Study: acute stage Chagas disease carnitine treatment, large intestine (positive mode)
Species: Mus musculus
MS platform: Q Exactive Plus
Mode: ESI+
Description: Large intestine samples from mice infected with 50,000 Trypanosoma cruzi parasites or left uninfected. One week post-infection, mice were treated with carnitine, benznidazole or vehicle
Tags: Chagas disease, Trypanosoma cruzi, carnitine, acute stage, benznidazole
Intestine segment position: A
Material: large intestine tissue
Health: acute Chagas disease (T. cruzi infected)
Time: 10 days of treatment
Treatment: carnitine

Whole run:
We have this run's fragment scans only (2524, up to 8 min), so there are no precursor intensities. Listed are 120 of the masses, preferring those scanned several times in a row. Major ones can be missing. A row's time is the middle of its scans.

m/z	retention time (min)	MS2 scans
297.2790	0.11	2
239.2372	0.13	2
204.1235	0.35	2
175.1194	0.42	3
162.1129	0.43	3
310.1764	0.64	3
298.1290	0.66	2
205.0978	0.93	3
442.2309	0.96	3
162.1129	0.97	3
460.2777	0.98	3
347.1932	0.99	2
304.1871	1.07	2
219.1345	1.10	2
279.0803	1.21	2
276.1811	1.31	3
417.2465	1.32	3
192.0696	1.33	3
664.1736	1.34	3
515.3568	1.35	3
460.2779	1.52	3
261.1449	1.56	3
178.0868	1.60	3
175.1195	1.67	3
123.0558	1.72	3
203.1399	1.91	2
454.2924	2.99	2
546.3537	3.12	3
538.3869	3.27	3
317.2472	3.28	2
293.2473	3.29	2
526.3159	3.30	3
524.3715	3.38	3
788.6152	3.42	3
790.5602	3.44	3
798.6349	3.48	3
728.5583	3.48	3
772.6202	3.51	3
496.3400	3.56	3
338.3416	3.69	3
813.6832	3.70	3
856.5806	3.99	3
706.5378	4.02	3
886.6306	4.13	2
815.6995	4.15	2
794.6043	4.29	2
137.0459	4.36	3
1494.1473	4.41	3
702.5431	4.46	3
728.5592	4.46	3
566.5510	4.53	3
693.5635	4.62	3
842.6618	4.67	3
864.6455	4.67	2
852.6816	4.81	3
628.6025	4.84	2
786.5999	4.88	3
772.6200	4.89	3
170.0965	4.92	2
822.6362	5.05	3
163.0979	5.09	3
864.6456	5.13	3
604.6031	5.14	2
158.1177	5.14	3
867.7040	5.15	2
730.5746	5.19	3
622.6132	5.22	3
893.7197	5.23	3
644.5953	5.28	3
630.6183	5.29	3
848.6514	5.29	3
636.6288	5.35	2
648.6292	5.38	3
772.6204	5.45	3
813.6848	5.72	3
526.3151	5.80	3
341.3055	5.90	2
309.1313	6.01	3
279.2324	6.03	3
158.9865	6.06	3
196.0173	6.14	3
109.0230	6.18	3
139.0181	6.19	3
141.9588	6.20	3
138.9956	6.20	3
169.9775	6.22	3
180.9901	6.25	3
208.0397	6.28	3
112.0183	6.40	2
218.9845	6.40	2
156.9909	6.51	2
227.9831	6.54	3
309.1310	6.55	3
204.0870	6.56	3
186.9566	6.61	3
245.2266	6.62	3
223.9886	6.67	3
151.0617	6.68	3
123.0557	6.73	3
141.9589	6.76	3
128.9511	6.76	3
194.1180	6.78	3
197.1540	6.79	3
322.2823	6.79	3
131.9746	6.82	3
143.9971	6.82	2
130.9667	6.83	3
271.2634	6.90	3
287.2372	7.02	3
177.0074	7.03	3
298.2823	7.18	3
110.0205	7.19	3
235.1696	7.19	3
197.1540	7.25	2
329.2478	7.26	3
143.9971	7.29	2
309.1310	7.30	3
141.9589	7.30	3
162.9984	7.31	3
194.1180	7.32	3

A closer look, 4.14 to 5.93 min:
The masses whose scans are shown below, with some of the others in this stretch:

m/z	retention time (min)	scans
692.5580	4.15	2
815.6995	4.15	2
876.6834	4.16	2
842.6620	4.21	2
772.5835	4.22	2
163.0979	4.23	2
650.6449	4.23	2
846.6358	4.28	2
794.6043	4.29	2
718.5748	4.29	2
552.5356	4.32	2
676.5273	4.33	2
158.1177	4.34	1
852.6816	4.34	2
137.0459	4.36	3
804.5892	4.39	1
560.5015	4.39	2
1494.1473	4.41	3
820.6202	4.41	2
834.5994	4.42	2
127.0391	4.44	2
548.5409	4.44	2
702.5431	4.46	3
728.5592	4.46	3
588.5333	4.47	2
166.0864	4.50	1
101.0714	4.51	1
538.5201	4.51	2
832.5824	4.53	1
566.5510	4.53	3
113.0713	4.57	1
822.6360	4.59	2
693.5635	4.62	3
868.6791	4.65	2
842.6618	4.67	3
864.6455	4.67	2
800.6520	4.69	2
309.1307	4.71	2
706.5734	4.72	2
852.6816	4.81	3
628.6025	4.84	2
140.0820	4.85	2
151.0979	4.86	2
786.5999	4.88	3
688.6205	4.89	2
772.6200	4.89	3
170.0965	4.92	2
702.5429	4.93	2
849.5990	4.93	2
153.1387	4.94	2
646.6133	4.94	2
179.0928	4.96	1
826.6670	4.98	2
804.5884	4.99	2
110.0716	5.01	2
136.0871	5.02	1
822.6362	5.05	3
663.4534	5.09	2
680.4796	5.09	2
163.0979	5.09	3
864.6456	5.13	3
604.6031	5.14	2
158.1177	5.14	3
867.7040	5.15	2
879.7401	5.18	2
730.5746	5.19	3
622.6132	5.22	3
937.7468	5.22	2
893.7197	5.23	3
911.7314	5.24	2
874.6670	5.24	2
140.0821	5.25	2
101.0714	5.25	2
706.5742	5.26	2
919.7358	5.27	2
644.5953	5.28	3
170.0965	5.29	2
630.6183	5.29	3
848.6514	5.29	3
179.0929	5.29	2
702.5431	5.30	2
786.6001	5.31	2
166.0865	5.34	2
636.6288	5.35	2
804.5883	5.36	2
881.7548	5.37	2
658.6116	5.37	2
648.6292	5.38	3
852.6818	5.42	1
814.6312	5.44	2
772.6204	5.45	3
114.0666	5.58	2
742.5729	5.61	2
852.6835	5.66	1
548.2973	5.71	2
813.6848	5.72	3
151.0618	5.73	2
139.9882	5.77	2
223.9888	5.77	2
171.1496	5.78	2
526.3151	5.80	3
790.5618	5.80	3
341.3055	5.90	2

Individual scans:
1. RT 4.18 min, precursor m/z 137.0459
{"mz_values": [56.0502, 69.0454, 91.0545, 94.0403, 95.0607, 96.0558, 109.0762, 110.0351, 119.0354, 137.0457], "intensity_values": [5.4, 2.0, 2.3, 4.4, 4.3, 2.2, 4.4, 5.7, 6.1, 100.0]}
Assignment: Ion C5H5N4O+, likely [M+H]+ of C5H4N4O; structure open.

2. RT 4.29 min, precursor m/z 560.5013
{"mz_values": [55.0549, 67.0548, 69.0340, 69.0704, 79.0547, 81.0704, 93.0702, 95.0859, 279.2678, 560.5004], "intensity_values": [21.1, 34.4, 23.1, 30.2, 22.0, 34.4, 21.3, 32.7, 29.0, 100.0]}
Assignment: Ion C34H67NNaO3+, likely [M+Na]+ of C34H67NO3; structure open.
Peak assignments: 560.5004 C34H67NNaO3+ precursor; 95.0859 C7H11+; 93.0702 C7H9+; 81.0704 C6H9+; 79.0547 C6H7+; 69.0704 C5H9+; 69.0340 C4H5O+; 67.0548 C5H7+; 55.0549 C4H7+

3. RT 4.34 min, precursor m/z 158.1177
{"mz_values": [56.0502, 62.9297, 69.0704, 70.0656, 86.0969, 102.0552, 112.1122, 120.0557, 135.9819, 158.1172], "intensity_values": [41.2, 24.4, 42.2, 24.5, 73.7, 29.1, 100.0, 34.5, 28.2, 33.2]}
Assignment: Ion C8H16NO2+, likely [M+H]+ of C8H15NO2; structure open.
Peak assignments: 158.1172 C8H16NO2+ precursor; 112.1122 C7H14N+ loss of CH2O2; 102.0552 C4H8NO2+ loss of C4H8; 86.0969 C5H12N+ loss of C3H4O2; 70.0656 C4H8N+ loss of C4H8O2; 69.0704 C5H9+ loss of C3H7NO2; 56.0502 C3H6N+
Ranked candidates for C8H15NO2 [M+H]+: 2-(ethenylamino)-4-methylpentanoic acid, C=CNC(CC(C)C)C(=O)O 0.12; 2-methyl-4-(2-methylpropyl)-1,3-oxazolidin-5-one, CC(C)CC1NC(C)OC1=O 0.04; not listed 0.84

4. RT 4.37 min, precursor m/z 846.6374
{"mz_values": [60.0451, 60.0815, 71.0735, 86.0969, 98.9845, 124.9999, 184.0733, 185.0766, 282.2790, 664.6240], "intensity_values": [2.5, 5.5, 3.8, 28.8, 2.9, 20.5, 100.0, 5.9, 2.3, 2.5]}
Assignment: Ion formula probably C48H90NNaO7P+. Another ion of the same compound would help confirm this.
Peak assignments: 86.0969 C5H12N+; 60.0815 C3H10N+

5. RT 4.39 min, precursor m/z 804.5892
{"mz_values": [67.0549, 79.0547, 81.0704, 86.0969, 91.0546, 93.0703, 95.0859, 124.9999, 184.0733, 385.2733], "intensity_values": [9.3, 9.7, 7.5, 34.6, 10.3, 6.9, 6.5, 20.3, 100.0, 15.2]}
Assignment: Ion formula probably C47H83NO7P+.
Peak assignments: 184.0733 C5H15NO4P+; 124.9999 C2H6O4P+; 95.0859 C7H11+; 93.0703 C7H9+; 91.0546 C7H7+; 86.0969 C5H12N+; 81.0704 C6H9+; 79.0547 C6H7+; 67.0549 C5H7+

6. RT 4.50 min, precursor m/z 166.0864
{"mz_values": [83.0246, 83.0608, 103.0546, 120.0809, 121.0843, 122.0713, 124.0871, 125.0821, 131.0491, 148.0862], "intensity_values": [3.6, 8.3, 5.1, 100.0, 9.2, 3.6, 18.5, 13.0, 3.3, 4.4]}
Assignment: Likely Phenylalanine, NC(Cc1ccccc1)C(=O)O (C9H11NO2, [M+H]+).
Peak assignments: 120.0809 C8H10N+ phenylalanine immonium; 103.0546 C8H7+ loss of CH5NO2
Ranked candidates for C9H11NO2 [M+H]+: Phenylalanine, NC(Cc1ccccc1)C(=O)O 0.89; not listed 0.11

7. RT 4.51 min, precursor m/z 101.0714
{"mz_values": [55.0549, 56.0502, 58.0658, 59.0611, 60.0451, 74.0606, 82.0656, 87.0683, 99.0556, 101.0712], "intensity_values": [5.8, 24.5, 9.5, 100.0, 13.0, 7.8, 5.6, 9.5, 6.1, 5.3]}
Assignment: Ion C4H9N2O+, likely [M+H]+ of C4H8N2O; structure open.
Peak assignments: 101.0712 C4H9N2O+ precursor; 74.0606 C3H8NO+ loss of HCN; 60.0451 C2H6NO+ loss of C2H3N; 59.0611 C2H7N2+ loss of C2H2O; 58.0658 C3H8N+ loss of HNCO; 56.0502 C3H6N+ loss of CH3NO

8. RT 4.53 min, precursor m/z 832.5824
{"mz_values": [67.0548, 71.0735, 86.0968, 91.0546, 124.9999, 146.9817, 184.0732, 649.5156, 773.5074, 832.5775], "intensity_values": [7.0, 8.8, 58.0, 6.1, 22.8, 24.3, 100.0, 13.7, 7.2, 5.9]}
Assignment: Ion formula probably C46H84NNaO8P+.
Peak assignments: 832.5775 C46H84NNaO8P+ precursor; 773.5074 C43H75NaO8P+ loss of C3H9N; 146.9817 C2H5NaO4P+; 91.0546 C7H7+; 86.0968 C5H12N+; 67.0548 C5H7+

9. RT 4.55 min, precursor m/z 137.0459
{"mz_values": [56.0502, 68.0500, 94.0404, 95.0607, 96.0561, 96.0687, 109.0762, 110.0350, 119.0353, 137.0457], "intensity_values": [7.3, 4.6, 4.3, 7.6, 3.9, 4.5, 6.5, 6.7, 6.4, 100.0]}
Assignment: Ion C5H5N4O+, likely [M+H]+ of C5H4N4O; structure open.

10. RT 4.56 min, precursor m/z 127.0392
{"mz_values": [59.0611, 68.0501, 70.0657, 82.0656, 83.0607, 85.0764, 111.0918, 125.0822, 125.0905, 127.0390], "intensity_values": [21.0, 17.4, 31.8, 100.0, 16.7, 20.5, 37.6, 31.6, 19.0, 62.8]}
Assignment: No confident match or formula.

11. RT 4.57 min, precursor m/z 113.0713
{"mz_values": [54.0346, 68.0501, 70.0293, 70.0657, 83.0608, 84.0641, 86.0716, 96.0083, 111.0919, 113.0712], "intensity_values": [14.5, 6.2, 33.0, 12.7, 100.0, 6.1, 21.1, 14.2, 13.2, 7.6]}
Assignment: Ion C5H9N2O+, likely [M+H]+ of C5H8N2O; structure open.
Peak assignments: 113.0712 C5H9N2O+ precursor; 83.0608 C4H7N2+ loss of CH2O; 70.0657 C4H8N+ loss of HNCO; 70.0293 C3H4NO+ loss of C2H5N; 68.0501 C4H6N+ loss of CH3NO; 54.0346 C3H4N+ loss of C2H5NO

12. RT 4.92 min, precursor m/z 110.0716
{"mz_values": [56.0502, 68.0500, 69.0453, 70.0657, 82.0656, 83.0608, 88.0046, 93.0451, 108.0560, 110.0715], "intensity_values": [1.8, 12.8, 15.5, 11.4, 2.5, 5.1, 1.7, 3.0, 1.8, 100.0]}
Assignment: The ion is C5H8N3+.
Peak assignments: 93.0451 C5H5N2+ loss of NH3; 83.0608 C4H7N2+ loss of HCN; 70.0657 C4H8N+ loss of CN2; 69.0453 C3H5N2+ loss of C2H3N; 68.0500 C4H6N+ loss of CH2N2; 56.0502 C3H6N+ loss of C2H2N2

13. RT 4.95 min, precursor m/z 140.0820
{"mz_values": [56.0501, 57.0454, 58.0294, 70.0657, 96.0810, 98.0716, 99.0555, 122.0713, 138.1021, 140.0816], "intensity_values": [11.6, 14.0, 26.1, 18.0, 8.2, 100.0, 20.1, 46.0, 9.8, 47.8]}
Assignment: Ion C6H10N3O+, likely [M+H]+ of C6H9N3O; structure open.
Peak assignments: 140.0816 C6H10N3O+ precursor; 122.0713 C6H8N3+ loss of H2O; 99.0555 C4H7N2O+ loss of C2H3N; 98.0716 C4H8N3+ loss of C2H2O; 70.0657 C4H8N+ loss of C2H2N2O; 58.0294 C2H4NO+ loss of C4H6N2; 57.0454 C2H5N2+ loss of C4H5NO; 56.0501 C3H6N+ loss of C3H4N2O

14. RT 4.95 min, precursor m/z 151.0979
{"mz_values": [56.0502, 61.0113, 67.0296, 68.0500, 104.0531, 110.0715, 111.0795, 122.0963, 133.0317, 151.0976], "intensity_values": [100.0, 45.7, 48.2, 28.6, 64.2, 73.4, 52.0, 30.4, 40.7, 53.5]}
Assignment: The ion is C7H11N4+.
Peak assignments: 151.0976 C7H11N4+ precursor; 110.0715 C5H8N3+ loss of C2H3N; 68.0500 C4H6N+ loss of C3H5N3; 67.0296 C3H3N2+ loss of C4H8N2; 56.0502 C3H6N+ loss of C4H5N3

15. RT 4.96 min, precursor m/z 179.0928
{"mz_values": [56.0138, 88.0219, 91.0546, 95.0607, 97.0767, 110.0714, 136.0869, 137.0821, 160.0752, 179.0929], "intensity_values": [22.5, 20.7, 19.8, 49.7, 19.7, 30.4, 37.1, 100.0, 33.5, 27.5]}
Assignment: The ion is C8H11N4O+.
Peak assignments: 179.0929 C8H11N4O+ precursor; 160.0752 C8H8N4+•; 137.0821 C6H9N4+ loss of C2H2O; 136.0869 C7H10N3+ loss of HNCO; 110.0714 C5H8N3+ loss of C3H3NO; 97.0767 C5H9N2+ loss of C3H2N2O; 95.0607 C5H7N2+ loss of C3H4N2O; 56.0138 C2H2NO+

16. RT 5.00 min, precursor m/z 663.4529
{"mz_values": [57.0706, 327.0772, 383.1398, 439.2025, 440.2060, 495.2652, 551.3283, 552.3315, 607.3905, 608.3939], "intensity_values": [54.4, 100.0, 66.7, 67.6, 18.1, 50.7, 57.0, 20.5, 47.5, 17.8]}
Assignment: [M+H]+ of C42H63O4P. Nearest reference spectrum Tris(2,4-di-tert-butylphenyl)phosphate, CC(C)(C)c1ccc(OP(=O)(Oc2ccc(C(C)(C)C)cc2C(C)(C)C)Oc2ccc(C(C)(C)C)cc2C(C)(C)C)c(C(C)(C)C)c1; the fit is partial, so an isomer is as likely.
Peak assignments: 607.3905 C38H56O4P+ loss of C4H8; 551.3283 C34H48O4P+; 495.2652 C30H40O4P+; 439.2025 C26H32O4P+; 383.1398 C22H24O4P+; 327.0772 C18H16O4P+

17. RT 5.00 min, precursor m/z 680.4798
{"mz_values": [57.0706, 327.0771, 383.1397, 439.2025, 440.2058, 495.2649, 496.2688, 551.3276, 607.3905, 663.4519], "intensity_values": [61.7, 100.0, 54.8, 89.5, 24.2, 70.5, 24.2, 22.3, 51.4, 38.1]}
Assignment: Appears at about the same time as scan 16, and the two masses fit one molecule, C42H63O4P, as [M+H]+ there and [M+NH4]+ here. Likely Tris(2,4-di-tert-butylphenyl)phosphate, CC(C)(C)c1ccc(OP(=O)(Oc2ccc(C(C)(C)C)cc2C(C)(C)C)Oc2ccc(C(C)(C)C)cc2C(C)(C)C)c(C(C)(C)C)c1 (C42H63O4P, [M+NH4]+).
Peak assignments: 663.4519 C42H64O4P+ loss of NH3; 607.3905 C38H56O4P+ loss of C4H11N; 551.3276 C34H48O4P+; 495.2649 C30H40O4P+; 439.2025 C26H32O4P+; 383.1397 C22H24O4P+; 327.0771 C18H16O4P+; 57.0706 C4H9+
Ranked candidates for C42H63O4P [M+NH4]+: Tris(2,4-di-tert-butylphenyl)phosphate, CC(C)(C)c1ccc(OP(=O)(Oc2ccc(C(C)(C)C)cc2C(C)(C)C)Oc2ccc(C(C)(C)C)cc2C(C)(C)C)c(C(C)(C)C)c1 0.72; not listed 0.28

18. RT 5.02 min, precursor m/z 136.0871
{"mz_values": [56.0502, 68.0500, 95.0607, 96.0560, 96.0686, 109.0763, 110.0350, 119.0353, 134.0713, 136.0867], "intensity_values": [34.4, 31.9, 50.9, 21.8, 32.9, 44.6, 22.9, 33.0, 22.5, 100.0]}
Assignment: The ion is C7H10N3+.
Peak assignments: 136.0867 C7H10N3+ precursor; 109.0763 C6H9N2+ loss of HCN; 96.0560 C4H6N3+ loss of C3H4; 95.0607 C5H7N2+ loss of C2H3N; 68.0500 C4H6N+ loss of C3H4N2; 56.0502 C3H6N+ loss of C4H4N2

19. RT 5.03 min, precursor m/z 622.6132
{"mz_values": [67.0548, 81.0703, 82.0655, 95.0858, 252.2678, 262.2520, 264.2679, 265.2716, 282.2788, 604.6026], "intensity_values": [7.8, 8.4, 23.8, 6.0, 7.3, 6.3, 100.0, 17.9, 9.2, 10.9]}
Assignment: ceramide; Cer 18:1;O2/22:0; C40H79NO3; [M+H]+. Double-bond positions are not determined.
Peak assignments: 604.6026 C40H78NO2+ loss of H2O; 282.2788 C18H36NO+; 264.2679 C18H34N+; 95.0858 C7H11+; 82.0655 C5H8N+; 81.0703 C6H9+; 67.0548 C5H7+

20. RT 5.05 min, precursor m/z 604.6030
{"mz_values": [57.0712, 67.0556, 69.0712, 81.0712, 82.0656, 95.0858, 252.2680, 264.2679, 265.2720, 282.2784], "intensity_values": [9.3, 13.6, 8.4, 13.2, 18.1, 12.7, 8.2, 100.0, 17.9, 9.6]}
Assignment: Elutes with scan 19, and together they fit one molecule, C40H79NO3, as [M+H]+ there and [M+H-H2O]+ here. Lipid: Cer 18:1;O2/22:0 (C40H79NO3, [M+H-H2O]+).
Peak assignments: 282.2784 C18H36NO+; 264.2679 C18H34N+; 252.2680 C17H34N+; 95.0858 C7H11+; 82.0656 C5H8N+

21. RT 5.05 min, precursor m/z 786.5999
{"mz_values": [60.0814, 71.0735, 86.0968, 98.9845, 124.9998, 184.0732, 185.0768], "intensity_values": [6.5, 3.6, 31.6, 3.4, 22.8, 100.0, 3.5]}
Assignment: phosphatidylcholine; PC 36:2; C44H84NO8P; [M+H]+.
Peak assignments: 184.0732 C5H15NO4P+; 124.9998 C2H6O4P+; 86.0968 C5H12N+; 60.0814 C3H10N+

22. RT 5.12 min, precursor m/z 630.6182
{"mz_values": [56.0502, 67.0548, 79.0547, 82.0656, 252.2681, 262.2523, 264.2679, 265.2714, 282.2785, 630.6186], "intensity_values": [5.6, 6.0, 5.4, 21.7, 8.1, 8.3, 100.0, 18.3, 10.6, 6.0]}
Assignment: Cer 18:1;O2/24:1, C42H81NO3, [M+H-H2O]+; ceramide by its class-specific fragments. Double-bond positions are not determined.
Peak assignments: 630.6186 C42H80NO2+ precursor; 282.2785 C18H36NO+; 264.2679 C18H34N+; 262.2523 C18H32N+; 252.2681 C17H34N+; 82.0656 C5H8N+; 79.0547 C6H7+; 67.0548 C5H7+; 56.0502 C3H6N+

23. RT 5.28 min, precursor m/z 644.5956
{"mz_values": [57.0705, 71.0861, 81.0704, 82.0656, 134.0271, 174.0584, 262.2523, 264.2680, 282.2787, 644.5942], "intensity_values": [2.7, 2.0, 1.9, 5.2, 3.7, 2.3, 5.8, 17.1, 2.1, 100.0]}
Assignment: This mass peaks at the same time as that of scan 19, and the two masses fit one molecule, C40H79NO3, as [M+H]+ there and [M+Na]+ here. A weak lead: Cer 40:1;O2, C40H79NO3, [M+Na]+.
Peak assignments: 644.5942 C40H79NNaO3+ precursor; 282.2787 C18H36NO+; 82.0656 C5H8N+; 81.0704 C6H9+; 71.0861 C5H11+; 57.0705 C4H9+

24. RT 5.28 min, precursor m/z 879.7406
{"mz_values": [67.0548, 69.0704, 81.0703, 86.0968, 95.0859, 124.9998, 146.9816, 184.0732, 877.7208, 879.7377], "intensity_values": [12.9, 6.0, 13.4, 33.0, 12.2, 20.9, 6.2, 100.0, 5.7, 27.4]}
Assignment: Small ions: 95.0859 C7H11+, 86.0968 C5H12N+, 81.0703 C6H9+, 69.0704 C5H9+, 67.0548 C5H7+.

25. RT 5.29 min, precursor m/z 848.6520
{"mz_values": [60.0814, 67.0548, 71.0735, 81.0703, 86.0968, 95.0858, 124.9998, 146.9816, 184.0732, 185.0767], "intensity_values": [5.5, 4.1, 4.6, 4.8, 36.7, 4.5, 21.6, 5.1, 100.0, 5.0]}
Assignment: Ion C50H91NO7P+, likely [M+H]+ of C50H90NO7P; structure open.
Peak assignments: 184.0732 C5H15NO4P+; 124.9998 C2H6O4P+; 95.0858 C7H11+; 86.0968 C5H12N+; 81.0703 C6H9+; 67.0548 C5H7+; 60.0814 C3H10N+

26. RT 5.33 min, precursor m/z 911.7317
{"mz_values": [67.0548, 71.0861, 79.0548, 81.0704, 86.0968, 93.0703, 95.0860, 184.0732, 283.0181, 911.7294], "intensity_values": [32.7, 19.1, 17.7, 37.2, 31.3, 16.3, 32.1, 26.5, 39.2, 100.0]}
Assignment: Small ions: 95.0860 C7H11+, 93.0703 C7H9+, 86.0968 C5H12N+, 81.0704 C6H9+, 79.0548 C6H7+, 71.0861 C5H11+, 67.0548 C5H7+.

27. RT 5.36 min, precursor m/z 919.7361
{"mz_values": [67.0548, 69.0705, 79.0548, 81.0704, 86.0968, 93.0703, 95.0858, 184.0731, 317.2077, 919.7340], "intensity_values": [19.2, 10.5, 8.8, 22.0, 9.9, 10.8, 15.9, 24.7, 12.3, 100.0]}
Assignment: Small ions: 95.0858 C7H11+, 93.0703 C7H9+, 86.0968 C5H12N+, 81.0704 C6H9+, 79.0548 C6H7+, 69.0705 C5H9+, 67.0548 C5H7+.

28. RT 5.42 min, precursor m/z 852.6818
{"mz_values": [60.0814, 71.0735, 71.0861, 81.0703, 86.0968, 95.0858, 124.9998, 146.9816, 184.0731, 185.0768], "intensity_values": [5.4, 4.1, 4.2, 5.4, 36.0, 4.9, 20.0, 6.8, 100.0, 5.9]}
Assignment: A weak lead: PC O-42:4, C50H94NO7P, [M+H]+.
Peak assignments: 184.0731 C5H15NO4P+; 124.9998 C2H6O4P+; 95.0858 C7H11+; 86.0968 C5H12N+; 81.0703 C6H9+; 71.0861 C5H11+; 60.0814 C3H10N+

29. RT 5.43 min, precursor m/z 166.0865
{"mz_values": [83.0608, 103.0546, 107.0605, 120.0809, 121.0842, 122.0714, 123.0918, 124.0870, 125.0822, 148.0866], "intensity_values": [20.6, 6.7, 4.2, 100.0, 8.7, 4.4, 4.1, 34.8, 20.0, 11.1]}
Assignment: Likely Phenylalanine, NC(Cc1ccccc1)C(=O)O (C9H11NO2, [M+H]+). Likely class: Carboxylic acids and derivatives.
Peak assignments: 120.0809 C8H10N+ phenylalanine immonium; 103.0546 C8H7+ loss of CH5NO2
Ranked candidates for C9H11NO2 [M+H]+: Phenylalanine, NC(Cc1ccccc1)C(=O)O 0.88; not listed 0.12

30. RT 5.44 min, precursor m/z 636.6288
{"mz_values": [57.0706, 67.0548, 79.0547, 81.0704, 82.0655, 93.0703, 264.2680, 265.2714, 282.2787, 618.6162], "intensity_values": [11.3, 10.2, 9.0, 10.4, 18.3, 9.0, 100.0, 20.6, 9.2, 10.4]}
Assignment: Cer 18:1;O2/23:0, C41H81NO3, [M+H]+; ceramide by its class-specific fragments.
Peak assignments: 282.2787 C18H36NO+; 264.2680 C18H34N+; 93.0703 C7H9+; 82.0655 C5H8N+; 81.0704 C6H9+; 79.0547 C6H7+; 67.0548 C5H7+; 57.0706 C4H9+

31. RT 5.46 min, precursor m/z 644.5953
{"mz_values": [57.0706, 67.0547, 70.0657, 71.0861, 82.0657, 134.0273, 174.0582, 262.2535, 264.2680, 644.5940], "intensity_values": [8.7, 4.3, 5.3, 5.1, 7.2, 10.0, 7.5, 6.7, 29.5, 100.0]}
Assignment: This mass peaks at the same time as that of scan 19, and together they fit one molecule, C40H79NO3, as [M+H]+ there and [M+Na]+ here. A weak lead: Cer 40:1;O2, C40H79NO3, [M+Na]+.
Peak assignments: 644.5940 C40H79NNaO3+ precursor; 262.2535 C18H32N+; 82.0657 C5H8N+; 71.0861 C5H11+; 70.0657 C4H8N+; 67.0547 C5H7+; 57.0706 C4H9+

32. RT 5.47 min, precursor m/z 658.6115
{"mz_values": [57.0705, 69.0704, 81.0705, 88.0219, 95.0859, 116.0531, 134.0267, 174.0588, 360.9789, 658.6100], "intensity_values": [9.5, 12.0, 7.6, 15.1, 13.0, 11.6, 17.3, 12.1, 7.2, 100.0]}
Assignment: Appears at about the same time as scan 30, and together they fit one molecule, C41H81NO3, as [M+H]+ there and [M+Na]+ here. That would make the ion C41H81NNaO3+.

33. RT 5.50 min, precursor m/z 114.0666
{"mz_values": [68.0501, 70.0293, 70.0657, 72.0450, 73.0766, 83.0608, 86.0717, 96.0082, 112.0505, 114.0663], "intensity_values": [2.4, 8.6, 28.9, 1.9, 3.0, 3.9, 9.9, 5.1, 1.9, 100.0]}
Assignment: The ion is C4H8N3O+.

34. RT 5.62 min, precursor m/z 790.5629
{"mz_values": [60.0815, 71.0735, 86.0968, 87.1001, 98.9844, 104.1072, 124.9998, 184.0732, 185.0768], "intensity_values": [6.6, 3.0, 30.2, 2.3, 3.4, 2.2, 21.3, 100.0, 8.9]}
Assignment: A weak lead: PC 34:2;O2, C42H80NO10P, [M+H]+.
Peak assignments: 184.0732 C5H15NO4P+; 124.9998 C2H6O4P+; 86.0968 C5H12N+; 60.0815 C3H10N+

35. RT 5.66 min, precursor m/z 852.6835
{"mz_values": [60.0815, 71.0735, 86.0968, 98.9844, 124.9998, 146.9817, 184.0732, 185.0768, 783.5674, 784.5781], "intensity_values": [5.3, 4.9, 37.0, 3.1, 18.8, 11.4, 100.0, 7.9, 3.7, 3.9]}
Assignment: A weak lead: PC O-42:4, C50H94NO7P, [M+H]+.
Peak assignments: 184.0732 C5H15NO4P+; 124.9998 C2H6O4P+; 86.0968 C5H12N+; 60.0815 C3H10N+

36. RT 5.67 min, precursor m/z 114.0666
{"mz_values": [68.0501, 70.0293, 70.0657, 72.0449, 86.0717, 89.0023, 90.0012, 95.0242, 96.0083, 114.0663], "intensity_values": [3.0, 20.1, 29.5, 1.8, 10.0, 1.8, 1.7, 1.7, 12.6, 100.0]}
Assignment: Ion C4H8N3O+, likely [M+H]+ of C4H7N3O; structure open.

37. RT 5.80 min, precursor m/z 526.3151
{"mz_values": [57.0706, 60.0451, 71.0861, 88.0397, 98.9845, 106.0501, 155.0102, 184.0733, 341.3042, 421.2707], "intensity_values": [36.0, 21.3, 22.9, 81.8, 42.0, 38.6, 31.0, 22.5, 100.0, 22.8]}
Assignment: [M+H]+ of LPS 18:0, C24H48NO9P.
Peak assignments: 421.2707 C21H42O6P+; 341.3042 C21H41O3+; 184.0733 C5H15NO4P+; 155.0102 C3H8O5P+; 106.0501 C3H8NO3+; 98.9845 H4O4P+; 88.0397 C3H6NO2+; 71.0861 C5H11+; 60.0451 C2H6NO+; 57.0706 C4H9+

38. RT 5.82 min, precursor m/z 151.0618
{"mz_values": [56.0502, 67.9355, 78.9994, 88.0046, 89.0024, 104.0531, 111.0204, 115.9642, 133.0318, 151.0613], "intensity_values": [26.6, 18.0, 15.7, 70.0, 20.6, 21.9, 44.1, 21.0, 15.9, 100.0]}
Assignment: Ion formula probably C6H7N4O+. A better scan would help confirm this.

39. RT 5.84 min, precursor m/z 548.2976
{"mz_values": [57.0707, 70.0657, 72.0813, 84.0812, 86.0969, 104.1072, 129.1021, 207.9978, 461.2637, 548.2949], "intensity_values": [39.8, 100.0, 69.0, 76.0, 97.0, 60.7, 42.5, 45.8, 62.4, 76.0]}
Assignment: Comes out with scan 37, and together they fit one molecule, C24H48NO9P, as [M+H]+ there and [M+Na]+ here. A weak lead: LPS 18:0, C24H48NO9P, [M+Na]+.
Peak assignments: 548.2949 C24H48NNaO9P+ precursor; 461.2637 C21H43NaO7P+ loss of C3H5NO2; 207.9978 C3H8NNaO6P+; 104.1072 C5H14NO+; 86.0969 C5H12N+; 84.0812 C5H10N+; 72.0813 C4H10N+; 70.0657 C4H8N+; 57.0707 C4H9+

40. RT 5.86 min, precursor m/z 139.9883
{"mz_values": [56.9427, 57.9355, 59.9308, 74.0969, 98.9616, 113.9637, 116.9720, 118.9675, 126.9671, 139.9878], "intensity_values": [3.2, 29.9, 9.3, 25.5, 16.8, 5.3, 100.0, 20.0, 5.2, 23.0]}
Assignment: Reads as inorganic or metal-containing ion.

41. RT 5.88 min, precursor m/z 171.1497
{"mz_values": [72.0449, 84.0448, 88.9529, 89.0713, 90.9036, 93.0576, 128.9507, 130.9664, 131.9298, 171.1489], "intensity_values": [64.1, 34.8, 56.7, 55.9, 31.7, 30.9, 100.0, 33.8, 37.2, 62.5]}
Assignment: Ion formula probably C9H19N2O+. A better scan would help confirm this.

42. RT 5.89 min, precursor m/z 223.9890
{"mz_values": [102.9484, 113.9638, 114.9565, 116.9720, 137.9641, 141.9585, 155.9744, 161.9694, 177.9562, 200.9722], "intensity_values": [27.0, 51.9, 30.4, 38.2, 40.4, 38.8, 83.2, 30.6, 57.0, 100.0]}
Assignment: Reads as inorganic or metal-containing ion.

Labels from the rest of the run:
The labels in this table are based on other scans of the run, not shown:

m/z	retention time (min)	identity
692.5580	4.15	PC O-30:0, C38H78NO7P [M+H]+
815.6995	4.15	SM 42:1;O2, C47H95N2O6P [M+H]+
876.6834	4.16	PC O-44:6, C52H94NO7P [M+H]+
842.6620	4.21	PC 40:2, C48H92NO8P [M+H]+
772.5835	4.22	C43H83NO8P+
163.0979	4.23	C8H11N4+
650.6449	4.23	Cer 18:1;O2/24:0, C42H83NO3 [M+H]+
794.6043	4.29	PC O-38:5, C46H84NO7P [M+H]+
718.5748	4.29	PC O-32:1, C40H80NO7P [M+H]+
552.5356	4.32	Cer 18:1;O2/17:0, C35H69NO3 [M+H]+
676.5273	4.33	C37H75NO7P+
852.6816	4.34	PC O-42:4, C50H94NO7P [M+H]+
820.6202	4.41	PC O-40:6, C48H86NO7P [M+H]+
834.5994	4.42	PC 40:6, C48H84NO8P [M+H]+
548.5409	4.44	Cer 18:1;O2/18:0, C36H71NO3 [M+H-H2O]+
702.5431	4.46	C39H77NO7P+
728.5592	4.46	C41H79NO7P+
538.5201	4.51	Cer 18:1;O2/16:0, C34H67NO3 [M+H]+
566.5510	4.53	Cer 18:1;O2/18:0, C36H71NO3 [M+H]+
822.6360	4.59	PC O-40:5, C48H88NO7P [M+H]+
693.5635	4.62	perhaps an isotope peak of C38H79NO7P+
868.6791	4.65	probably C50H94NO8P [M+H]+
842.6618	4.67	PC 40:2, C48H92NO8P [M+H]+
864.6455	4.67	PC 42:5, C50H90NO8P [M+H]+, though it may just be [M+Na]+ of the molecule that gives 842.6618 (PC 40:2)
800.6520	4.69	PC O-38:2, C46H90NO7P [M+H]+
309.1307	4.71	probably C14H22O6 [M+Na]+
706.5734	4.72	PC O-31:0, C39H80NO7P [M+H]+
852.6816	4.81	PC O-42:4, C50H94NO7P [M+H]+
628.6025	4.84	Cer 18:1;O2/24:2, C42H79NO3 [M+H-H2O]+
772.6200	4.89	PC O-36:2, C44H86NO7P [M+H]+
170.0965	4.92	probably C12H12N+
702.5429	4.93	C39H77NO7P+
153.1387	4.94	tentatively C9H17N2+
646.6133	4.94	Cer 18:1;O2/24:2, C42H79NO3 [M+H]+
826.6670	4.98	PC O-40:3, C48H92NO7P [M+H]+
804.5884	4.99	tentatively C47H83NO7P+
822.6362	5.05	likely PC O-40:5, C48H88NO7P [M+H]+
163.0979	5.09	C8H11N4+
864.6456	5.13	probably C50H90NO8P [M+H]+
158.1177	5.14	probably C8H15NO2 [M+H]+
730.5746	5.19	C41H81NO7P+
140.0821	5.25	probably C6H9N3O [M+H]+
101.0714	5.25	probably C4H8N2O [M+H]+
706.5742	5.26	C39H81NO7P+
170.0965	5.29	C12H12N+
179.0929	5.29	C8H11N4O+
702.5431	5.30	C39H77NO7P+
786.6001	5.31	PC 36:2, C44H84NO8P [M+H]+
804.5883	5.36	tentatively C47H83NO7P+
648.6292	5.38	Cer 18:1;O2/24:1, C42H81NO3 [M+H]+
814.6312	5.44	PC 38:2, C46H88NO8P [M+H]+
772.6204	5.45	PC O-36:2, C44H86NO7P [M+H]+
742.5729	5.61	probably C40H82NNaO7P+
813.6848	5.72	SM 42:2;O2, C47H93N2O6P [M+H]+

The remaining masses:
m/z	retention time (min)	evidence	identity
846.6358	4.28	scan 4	tentatively C48H90NNaO7P+
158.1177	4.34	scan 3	probably C8H15NO2 [M+H]+
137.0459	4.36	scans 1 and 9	probably C5H4N4O [M+H]+
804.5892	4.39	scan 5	tentatively C47H83NO7P+
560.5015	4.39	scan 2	probably C34H67NO3 [M+Na]+
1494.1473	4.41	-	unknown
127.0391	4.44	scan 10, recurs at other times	unknown (perhaps background, or a peak's tail)
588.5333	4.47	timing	probably [M+Na]+ of the molecule that gives 566.5510 (Cer 18:1;O2/18:0)
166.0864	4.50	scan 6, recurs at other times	likely Phenylalanine, C9H11NO2 [M+H]+ (perhaps background, or a peak's tail)
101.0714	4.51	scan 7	probably C4H8N2O [M+H]+
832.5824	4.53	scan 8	tentatively C46H84NNaO8P+
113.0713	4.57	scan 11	probably C5H8N2O [M+H]+
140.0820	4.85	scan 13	probably C6H9N3O [M+H]+
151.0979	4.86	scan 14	C7H11N4+
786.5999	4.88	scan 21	PC 36:2, C44H84NO8P [M+H]+
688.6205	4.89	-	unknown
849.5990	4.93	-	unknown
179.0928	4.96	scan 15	C8H11N4O+
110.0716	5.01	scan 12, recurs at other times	C5H8N3+ (perhaps background, or a peak's tail)
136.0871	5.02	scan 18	C7H10N3+
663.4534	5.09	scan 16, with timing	probably [M+H]+ of the molecule that gives 680.4796 (likely Tris(2,4-di-tert-butylphenyl)phosphate), usually a lab contaminant
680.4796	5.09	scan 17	likely Tris(2,4-di-tert-butylphenyl)phosphate, C42H63O4P [M+NH4]+, usually a lab contaminant
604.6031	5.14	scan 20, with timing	probably [M+H-H2O]+ of the molecule that gives 622.6132 (Cer 18:1;O2/22:0)
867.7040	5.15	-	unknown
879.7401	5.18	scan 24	unknown
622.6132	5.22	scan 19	Cer 18:1;O2/22:0, C40H79NO3 [M+H]+
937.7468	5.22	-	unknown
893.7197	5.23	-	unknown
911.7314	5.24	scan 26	unknown
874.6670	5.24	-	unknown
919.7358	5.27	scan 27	unknown
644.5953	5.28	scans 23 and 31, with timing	probably [M+Na]+ of the molecule that gives 622.6132 (Cer 18:1;O2/22:0)
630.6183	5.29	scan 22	Cer 18:1;O2/24:1, C42H81NO3 [M+H-H2O]+
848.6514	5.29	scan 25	probably C50H90NO7P [M+H]+
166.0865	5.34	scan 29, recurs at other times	likely Phenylalanine, C9H11NO2 [M+H]+ (perhaps background, or a peak's tail)
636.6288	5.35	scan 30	Cer 18:1;O2/23:0, C41H81NO3 [M+H]+
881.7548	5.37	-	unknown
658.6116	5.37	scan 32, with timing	probably [M+Na]+ of the molecule that gives 636.6288 (Cer 18:1;O2/23:0)
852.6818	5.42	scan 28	tentatively PC O-42:4, C50H94NO7P [M+H]+
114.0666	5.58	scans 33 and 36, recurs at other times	probably C4H7N3O [M+H]+ (perhaps background, or a peak's tail)
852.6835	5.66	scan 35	tentatively PC O-42:4, C50H94NO7P [M+H]+
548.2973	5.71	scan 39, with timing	probably [M+Na]+ of the molecule that gives 526.3151 (LPS 18:0)
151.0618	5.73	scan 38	tentatively C6H7N4O+
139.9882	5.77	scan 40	probably an inorganic or metal-containing ion
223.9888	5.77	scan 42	probably an inorganic or metal-containing ion
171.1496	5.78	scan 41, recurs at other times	tentatively C9H19N2O+ (perhaps background, or a peak's tail)
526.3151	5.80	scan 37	LPS 18:0, C24H48NO9P [M+H]+
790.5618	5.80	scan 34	tentatively PC 34:2;O2, C42H80NO10P [M+H]+
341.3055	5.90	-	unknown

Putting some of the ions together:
- At 4.53 min, 2 masses probably come from one molecule, Cer 18:1;O2/18:0 (C36H71NO3): 566.5510 [M+H]+ and 588.5333 [M+Na]+.
- At 5.09 min, 2 masses probably come from one molecule, likely Tris(2,4-di-tert-butylphenyl)phosphate (C42H63O4P), usually a lab contaminant: 680.4796 [M+NH4]+ and 663.4534 [M+H]+.
- At 5.22 min, 3 masses probably come from one molecule, Cer 18:1;O2/22:0 (C40H79NO3): 622.6132 [M+H]+, 644.5953 [M+Na]+ and 604.6031 [M+H-H2O]+.
- At 5.35 min, 2 masses probably come from one molecule, Cer 18:1;O2/23:0 (C41H81NO3): 636.6288 [M+H]+ and 658.6116 [M+Na]+.
- At 5.80 min, 2 masses probably come from one molecule, LPS 18:0 (C24H48NO9P): 526.3151 [M+H]+ and 548.2973 [M+Na]+.